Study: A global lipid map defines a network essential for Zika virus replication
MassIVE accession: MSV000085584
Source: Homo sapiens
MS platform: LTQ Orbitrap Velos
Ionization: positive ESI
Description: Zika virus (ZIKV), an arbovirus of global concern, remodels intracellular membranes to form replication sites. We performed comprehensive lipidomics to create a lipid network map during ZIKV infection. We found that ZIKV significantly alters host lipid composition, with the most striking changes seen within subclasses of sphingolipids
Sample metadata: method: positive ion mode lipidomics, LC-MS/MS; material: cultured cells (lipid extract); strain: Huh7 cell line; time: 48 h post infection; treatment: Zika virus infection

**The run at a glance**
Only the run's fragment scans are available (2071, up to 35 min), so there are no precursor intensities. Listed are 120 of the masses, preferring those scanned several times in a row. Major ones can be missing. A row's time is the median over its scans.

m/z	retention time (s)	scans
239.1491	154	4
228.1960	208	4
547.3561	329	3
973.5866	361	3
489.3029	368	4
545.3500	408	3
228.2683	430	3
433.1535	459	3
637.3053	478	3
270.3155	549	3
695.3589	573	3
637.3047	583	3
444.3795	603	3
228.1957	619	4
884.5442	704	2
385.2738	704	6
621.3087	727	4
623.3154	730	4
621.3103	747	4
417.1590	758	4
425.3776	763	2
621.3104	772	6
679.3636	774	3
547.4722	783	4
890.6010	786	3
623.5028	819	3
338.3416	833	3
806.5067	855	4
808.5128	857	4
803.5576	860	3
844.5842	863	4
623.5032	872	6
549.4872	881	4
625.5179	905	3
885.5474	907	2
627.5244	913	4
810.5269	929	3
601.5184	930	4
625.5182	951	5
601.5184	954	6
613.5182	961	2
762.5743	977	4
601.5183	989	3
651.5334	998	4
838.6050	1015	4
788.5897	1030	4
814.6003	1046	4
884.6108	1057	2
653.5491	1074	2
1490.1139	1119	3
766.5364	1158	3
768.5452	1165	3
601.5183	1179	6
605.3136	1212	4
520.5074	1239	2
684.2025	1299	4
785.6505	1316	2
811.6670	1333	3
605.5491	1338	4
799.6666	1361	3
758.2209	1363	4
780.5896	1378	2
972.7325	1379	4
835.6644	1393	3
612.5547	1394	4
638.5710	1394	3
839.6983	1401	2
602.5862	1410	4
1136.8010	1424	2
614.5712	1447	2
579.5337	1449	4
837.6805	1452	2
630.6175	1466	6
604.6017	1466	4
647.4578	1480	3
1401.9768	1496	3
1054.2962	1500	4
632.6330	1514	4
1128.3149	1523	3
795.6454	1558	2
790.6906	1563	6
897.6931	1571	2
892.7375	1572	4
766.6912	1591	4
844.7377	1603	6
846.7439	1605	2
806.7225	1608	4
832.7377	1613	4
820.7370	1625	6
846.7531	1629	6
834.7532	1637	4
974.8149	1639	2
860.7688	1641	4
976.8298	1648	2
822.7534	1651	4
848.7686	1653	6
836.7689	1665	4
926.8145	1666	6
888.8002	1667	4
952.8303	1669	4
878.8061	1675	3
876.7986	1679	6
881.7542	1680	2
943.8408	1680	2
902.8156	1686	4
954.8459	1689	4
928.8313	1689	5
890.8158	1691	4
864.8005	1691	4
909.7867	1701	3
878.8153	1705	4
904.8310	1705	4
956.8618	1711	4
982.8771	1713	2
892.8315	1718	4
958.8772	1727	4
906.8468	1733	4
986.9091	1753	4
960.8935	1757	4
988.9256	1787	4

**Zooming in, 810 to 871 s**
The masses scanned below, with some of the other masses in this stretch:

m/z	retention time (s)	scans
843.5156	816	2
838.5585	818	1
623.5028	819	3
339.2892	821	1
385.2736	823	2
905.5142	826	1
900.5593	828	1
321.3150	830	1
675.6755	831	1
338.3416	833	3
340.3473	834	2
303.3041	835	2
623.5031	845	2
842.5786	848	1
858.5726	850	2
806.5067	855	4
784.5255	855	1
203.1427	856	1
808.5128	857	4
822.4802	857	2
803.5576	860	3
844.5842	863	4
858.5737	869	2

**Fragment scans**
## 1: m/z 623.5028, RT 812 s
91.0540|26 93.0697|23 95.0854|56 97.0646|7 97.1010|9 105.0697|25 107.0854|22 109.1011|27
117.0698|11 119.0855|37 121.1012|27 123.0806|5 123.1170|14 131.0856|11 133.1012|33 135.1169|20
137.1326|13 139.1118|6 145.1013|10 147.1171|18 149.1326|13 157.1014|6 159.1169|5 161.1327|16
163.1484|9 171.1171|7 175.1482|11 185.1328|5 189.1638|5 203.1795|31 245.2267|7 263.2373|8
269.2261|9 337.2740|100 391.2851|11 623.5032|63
Likely formula C41H68O5 ([M+H-H2O]+, ion C41H67O4+). Likely class: Glycerolipids.
Peaks: m/z 91.0540 C7H7+; m/z 93.0697 C7H9+; m/z 95.0854 C7H11+; m/z 97.0646 C6H9O+; m/z 97.1010 C7H13+; m/z 105.0697 C8H9+; m/z 107.0854 C8H11+; m/z 109.1011 C8H13+; m/z 117.0698 C9H9+; m/z 119.0855 C9H11+; m/z 121.1012 C9H13+; m/z 123.0806 C8H11O+; m/z 123.1170 C9H15+; m/z 131.0856 C10H11+; m/z 133.1012 C10H13+; m/z 135.1169 C10H15+; m/z 137.1326 C10H17+; m/z 139.1118 C9H15O+; m/z 145.1013 C11H13+; m/z 147.1171 C11H15+; m/z 149.1326 C11H17+; m/z 157.1014 C12H13+; m/z 159.1169 C12H15+; m/z 161.1327 C12H17+; m/z 163.1484 C12H19+; m/z 171.1171 C13H15+; m/z 175.1482 C13H19+; m/z 185.1328 C14H17+; m/z 189.1638 C14H21+; m/z 203.1795 C15H23+; m/z 245.2267 C18H29+; m/z 263.2373 C18H31O+; m/z 269.2261 C20H29+; m/z 337.2740 C21H37O3+; m/z 391.2851 C24H39O4+; m/z 623.5032 precursor

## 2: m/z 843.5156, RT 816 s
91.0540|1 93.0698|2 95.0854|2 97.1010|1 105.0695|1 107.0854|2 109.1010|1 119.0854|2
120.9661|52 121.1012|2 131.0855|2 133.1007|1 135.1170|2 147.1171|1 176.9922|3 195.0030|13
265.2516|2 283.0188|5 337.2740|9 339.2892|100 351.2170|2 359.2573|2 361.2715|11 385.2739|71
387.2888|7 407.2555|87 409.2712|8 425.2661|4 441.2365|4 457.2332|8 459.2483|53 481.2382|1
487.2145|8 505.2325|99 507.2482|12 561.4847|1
Tentative composition C46H77NaO10P+.
Peaks: m/z 195.0030 C3H9NaO6P+; m/z 283.0188 C6H13NaO9P+; m/z 337.2740 C21H37O3+; m/z 339.2892 C21H39O3+; m/z 361.2715 C21H38NaO3+; m/z 385.2739 C25H37O3+; m/z 387.2888 C25H39O3+; m/z 459.2483 C21H41NaO7P+; m/z 505.2325 C25H39NaO7P+; m/z 507.2482 C25H41NaO7P+

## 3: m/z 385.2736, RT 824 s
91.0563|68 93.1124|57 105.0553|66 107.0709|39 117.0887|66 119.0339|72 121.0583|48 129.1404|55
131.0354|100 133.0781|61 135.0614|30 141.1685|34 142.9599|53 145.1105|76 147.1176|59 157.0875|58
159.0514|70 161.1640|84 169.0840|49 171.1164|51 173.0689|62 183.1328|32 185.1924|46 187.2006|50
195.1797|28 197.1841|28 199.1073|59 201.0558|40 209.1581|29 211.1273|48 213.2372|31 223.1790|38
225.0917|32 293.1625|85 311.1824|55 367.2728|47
The ion is C25H37O3+. This scan alone may not settle the call. Some main peaks are unassigned, so the spectrum may be mixed.

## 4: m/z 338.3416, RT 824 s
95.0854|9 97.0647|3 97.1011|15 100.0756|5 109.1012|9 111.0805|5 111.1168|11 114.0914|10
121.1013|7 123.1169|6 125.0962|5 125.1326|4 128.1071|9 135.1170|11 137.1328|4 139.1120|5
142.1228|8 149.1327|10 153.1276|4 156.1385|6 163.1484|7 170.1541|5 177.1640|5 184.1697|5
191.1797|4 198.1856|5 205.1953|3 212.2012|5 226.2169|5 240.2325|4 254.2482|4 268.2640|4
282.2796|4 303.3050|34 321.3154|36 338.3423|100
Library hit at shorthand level: FA 22:1 amide | C22H43NO | [M+H]+.
Peaks: m/z 97.1011 C7H13+; m/z 109.1012 C8H13+; m/z 111.1168 C8H15+; m/z 114.0914 C6H12NO+; m/z 121.1013 C9H13+; m/z 123.1169 C9H15+; m/z 125.1326 C9H17+; m/z 128.1071 C7H14NO+; m/z 135.1170 C10H15+; m/z 137.1328 C10H17+; m/z 139.1120 C9H15O+; m/z 142.1228 C8H16NO+; m/z 149.1327 C11H17+; m/z 153.1276 C10H17O+; m/z 156.1385 C9H18NO+; m/z 163.1484 C12H19+; m/z 170.1541 C10H20NO+; m/z 177.1640 C13H21+; m/z 184.1697 C11H22NO+; m/z 198.1856 C12H24NO+; m/z 212.2012 C13H26NO+; m/z 226.2169 C14H28NO+; m/z 240.2325 C15H30NO+ loss of C7H14; m/z 254.2482 C16H32NO+ loss of C6H12; m/z 268.2640 C17H34NO+ loss of C5H10; m/z 282.2796 C18H36NO+ loss of C4H8; m/z 303.3050 C22H39+ loss of H2O + NH3; m/z 321.3154 C22H41O+ loss of NH3; m/z 338.3423 precursor

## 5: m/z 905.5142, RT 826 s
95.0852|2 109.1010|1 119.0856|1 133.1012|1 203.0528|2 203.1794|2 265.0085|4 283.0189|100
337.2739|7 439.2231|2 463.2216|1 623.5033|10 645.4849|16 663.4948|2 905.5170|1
Lipid PI 38:6 (C47H79O13P, [M+Na]+); chains and positions are not fixed.
Peaks: m/z 265.0085 C6H11NaO8P+; m/z 283.0189 C6H13NaO9P+; m/z 337.2739 C21H37O3+; m/z 905.5170 precursor

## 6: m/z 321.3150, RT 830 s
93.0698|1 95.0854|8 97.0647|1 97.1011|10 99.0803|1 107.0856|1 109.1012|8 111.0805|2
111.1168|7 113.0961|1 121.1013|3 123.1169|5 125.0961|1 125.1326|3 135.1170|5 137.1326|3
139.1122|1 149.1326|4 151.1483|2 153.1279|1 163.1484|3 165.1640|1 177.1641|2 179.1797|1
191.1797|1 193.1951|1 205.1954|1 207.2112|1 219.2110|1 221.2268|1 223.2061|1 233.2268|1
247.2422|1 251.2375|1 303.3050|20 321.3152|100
Appears at about the same time as scan 4, and together they fit one molecule, C22H43NO, as [M+H]+ there and [M+H-NH3]+ here. That would make the ion C22H41O+.
Peaks: m/z 93.0698 C7H9+; m/z 95.0854 C7H11+; m/z 97.0647 C6H9O+; m/z 97.1011 C7H13+; m/z 99.0803 C6H11O+; m/z 107.0856 C8H11+; m/z 109.1012 C8H13+; m/z 111.0805 C7H11O+; m/z 111.1168 C8H15+; m/z 113.0961 C7H13O+; m/z 121.1013 C9H13+; m/z 123.1169 C9H15+; m/z 125.0961 C8H13O+; m/z 125.1326 C9H17+; m/z 135.1170 C10H15+; m/z 137.1326 C10H17+; m/z 139.1122 C9H15O+; m/z 149.1326 C11H17+; m/z 151.1483 C11H19+; m/z 153.1279 C10H17O+; m/z 163.1484 C12H19+; m/z 165.1640 C12H21+; m/z 177.1641 C13H21+; m/z 179.1797 C13H23+; m/z 191.1797 C14H23+; m/z 193.1951 C14H25+; m/z 205.1954 C15H25+; m/z 207.2112 C15H27+; m/z 219.2110 C16H27+; m/z 221.2268 C16H29+; m/z 233.2268 C17H29+ loss of C5H12O; m/z 247.2422 C18H31+ loss of C4H10O; m/z 251.2375 C17H31O+ loss of C5H10; m/z 303.3050 C22H39+ loss of H2O; m/z 321.3152 precursor

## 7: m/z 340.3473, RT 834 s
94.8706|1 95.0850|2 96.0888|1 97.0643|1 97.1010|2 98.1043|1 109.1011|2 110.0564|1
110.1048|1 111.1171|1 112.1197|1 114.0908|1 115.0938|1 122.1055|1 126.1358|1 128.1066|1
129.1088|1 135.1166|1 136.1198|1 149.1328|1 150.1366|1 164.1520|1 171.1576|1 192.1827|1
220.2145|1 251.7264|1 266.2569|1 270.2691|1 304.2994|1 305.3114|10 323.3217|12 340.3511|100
Tentative composition C22H44NO+. What was isolated is the M+2 isotope of that ion.

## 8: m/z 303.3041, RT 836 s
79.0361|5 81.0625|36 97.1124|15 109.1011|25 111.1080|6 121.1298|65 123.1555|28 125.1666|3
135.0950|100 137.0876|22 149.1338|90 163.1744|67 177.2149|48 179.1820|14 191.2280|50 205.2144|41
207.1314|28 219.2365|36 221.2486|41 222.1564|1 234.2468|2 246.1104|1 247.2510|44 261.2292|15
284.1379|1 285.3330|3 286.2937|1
The ion is C22H39+. This scan alone may not settle the call. Some main peaks are unassigned, so the spectrum may be mixed.

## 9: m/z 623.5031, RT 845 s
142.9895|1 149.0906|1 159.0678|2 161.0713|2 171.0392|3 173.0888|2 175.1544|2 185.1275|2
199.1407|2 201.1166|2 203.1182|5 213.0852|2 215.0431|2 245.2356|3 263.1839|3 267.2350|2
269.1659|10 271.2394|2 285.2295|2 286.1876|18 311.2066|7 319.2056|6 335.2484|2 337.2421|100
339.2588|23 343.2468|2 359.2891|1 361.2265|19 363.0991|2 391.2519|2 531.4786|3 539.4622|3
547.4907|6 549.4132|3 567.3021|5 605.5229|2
The ion is C41H67O4+. This scan alone may not settle the call. Some main peaks are unassigned, so the spectrum may be mixed.

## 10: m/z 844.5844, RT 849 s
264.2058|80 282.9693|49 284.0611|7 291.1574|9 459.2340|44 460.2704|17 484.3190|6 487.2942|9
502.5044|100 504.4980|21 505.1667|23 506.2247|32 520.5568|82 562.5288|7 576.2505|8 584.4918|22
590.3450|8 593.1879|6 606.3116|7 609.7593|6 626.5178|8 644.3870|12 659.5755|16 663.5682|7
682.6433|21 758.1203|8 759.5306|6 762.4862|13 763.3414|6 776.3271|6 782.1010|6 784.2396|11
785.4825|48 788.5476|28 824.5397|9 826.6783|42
Tentative composition C49H83NO8P+. This scan alone may not settle the call.

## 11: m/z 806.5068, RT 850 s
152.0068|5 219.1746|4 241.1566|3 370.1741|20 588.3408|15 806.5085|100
[M+Na]+ of C48H69N3O6; a weak lead is CC(C)Cc1cc(Cn2c(=O)n(Cc3cc(CC(C)C)c(O)c(C(C)(C)C)c3)c(=O)n(Cc3cc(CC(C)C)c(O)c(C(C)(C)C)c3)c2=O)cc(C(C)(C)C)c1O or something close to it.
Peaks: m/z 152.0068 C3H3N3NaO3+; m/z 219.1746 C15H23O+; m/z 241.1566 C15H22NaO+; m/z 370.1741 C18H25N3NaO4+; m/z 588.3408 C33H47N3NaO5+; m/z 806.5085 precursor

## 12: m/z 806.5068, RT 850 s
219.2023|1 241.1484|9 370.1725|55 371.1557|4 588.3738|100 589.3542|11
Tentative composition C48H69N3NaO6+. This scan alone may not settle the call.

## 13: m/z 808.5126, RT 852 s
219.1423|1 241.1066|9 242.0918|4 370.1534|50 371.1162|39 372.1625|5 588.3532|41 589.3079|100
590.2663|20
Tentative composition C48H69N3NaO6+. What was isolated is the M+2 isotope of that ion.

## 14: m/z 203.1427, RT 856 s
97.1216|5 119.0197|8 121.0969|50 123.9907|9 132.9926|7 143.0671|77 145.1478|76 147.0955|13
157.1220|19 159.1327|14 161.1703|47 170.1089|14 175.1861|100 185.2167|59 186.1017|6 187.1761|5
No annotation.

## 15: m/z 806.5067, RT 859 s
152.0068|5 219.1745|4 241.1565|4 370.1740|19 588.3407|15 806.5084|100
[M+Na]+ of C48H69N3O6; a weak lead is CC(C)Cc1cc(Cn2c(=O)n(Cc3cc(CC(C)C)c(O)c(C(C)(C)C)c3)c(=O)n(Cc3cc(CC(C)C)c(O)c(C(C)(C)C)c3)c2=O)cc(C(C)(C)C)c1O or something close to it.
Peaks: m/z 152.0068 C3H3N3NaO3+; m/z 219.1745 C15H23O+; m/z 241.1565 C15H22NaO+; m/z 370.1740 C18H25N3NaO4+; m/z 588.3407 C33H47N3NaO5+; m/z 806.5084 precursor

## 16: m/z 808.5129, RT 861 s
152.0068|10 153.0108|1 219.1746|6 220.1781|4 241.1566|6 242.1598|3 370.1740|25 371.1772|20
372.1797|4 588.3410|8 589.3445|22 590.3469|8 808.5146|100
Tentative composition C48H69N3NaO6+. What was isolated is the M+2 isotope of that ion.

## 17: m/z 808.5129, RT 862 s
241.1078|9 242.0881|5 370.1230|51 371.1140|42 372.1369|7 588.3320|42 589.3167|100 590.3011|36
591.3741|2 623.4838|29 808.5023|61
Tentative composition C48H69N3NaO6+. What was isolated is the M+2 isotope of that ion.

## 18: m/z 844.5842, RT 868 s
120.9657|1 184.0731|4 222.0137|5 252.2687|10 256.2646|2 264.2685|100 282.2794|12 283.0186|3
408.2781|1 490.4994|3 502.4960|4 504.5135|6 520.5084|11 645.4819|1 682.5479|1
A weak lead: PE 44:8, C49H82NO8P, [M+H]+. This scan alone may not settle the call.
Peaks: m/z 252.2687 C17H34N+; m/z 264.2685 C18H34N+; m/z 282.2794 C18H36NO+; m/z 504.5135 C34H66NO+; m/z 520.5084 C34H66NO2+

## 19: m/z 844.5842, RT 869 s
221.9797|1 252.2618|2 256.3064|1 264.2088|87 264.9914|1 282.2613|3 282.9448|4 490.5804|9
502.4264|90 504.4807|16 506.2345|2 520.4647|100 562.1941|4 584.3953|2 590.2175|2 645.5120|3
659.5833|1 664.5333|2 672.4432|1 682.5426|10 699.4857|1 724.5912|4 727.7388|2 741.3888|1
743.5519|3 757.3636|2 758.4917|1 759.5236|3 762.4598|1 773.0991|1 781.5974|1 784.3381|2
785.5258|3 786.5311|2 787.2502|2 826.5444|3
A weak lead: PE 44:8, C49H82NO8P, [M+H]+. This scan alone may not settle the call.
Peaks: m/z 502.4264 C32H56NO3+; m/z 682.5426 C43H72NO5+

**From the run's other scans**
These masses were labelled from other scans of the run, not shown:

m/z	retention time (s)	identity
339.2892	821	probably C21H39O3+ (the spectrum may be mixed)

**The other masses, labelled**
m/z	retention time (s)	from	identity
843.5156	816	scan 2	tentatively C46H77NaO10P+
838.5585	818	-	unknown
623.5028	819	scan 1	probably C41H68O5 [M+H-H2O]+
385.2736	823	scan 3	probably C25H37O3+ (the spectrum may be mixed)
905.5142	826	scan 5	PI 38:6, C47H79O13P [M+Na]+
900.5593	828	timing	probably [M+NH4]+ of the molecule that gives 905.5142 (PI 38:6)
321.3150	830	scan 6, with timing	probably [M+H-NH3]+ of the molecule that gives 338.3416 (putatively FA 22:1 amide), usually a lab contaminant
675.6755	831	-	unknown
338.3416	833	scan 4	putatively FA 22:1 amide, C22H43NO [M+H]+, usually a lab contaminant
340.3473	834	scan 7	perhaps an isotope peak of C22H44NO+
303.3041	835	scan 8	probably C22H39+ (the spectrum may be mixed)
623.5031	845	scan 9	probably C41H67O4+ (the spectrum may be mixed)
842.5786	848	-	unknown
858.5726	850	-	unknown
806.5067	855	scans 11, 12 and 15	tentatively CC(C)Cc1cc(Cn2c(=O)n(Cc3cc(CC(C)C)c(O)c(C(C)(C)C)c3)c(=O)n(Cc3cc(CC(C)C)c(O)c(C(C)(C)C)c3)c2=O)cc(C(C)(C)C)c1O or an isomer, C48H69N3O6 [M+Na]+, usually a lab contaminant
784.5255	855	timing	probably [M+H]+ of the molecule that gives 806.5067 (C48H69N3O6), usually a lab contaminant
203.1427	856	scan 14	unknown
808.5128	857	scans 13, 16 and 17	perhaps an isotope peak of C48H69N3NaO6+
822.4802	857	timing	probably [M+K]+ of the molecule that gives 806.5067 (C48H69N3O6), usually a lab contaminant
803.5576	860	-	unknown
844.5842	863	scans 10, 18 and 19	tentatively PE 44:8, C49H82NO8P [M+H]+
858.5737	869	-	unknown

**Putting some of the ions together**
- At 826 s, 2 masses probably come from one molecule, PI 38:6 (C47H79O13P): 905.5142 [M+Na]+ and 900.5593 [M+NH4]+.
- At 833 s, 2 masses probably come from one molecule, putatively FA 22:1 amide (C22H43NO), usually a lab contaminant: 338.3416 [M+H]+ and 321.3150 [M+H-NH3]+.
- At 855 s, 3 masses probably come from one molecule, tentatively CC(C)Cc1cc(Cn2c(=O)n(Cc3cc(CC(C)C)c(O)c(C(C)(C)C)c3)c(=O)n(Cc3cc(CC(C)C)c(O)c(C(C)(C)C)c3)c2=O)cc(C(C)(C)C)c1O or an isomer (C48H69N3O6), usually a lab contaminant: 806.5067 [M+Na]+, 784.5255 [M+H]+ and 822.4802 [M+K]+.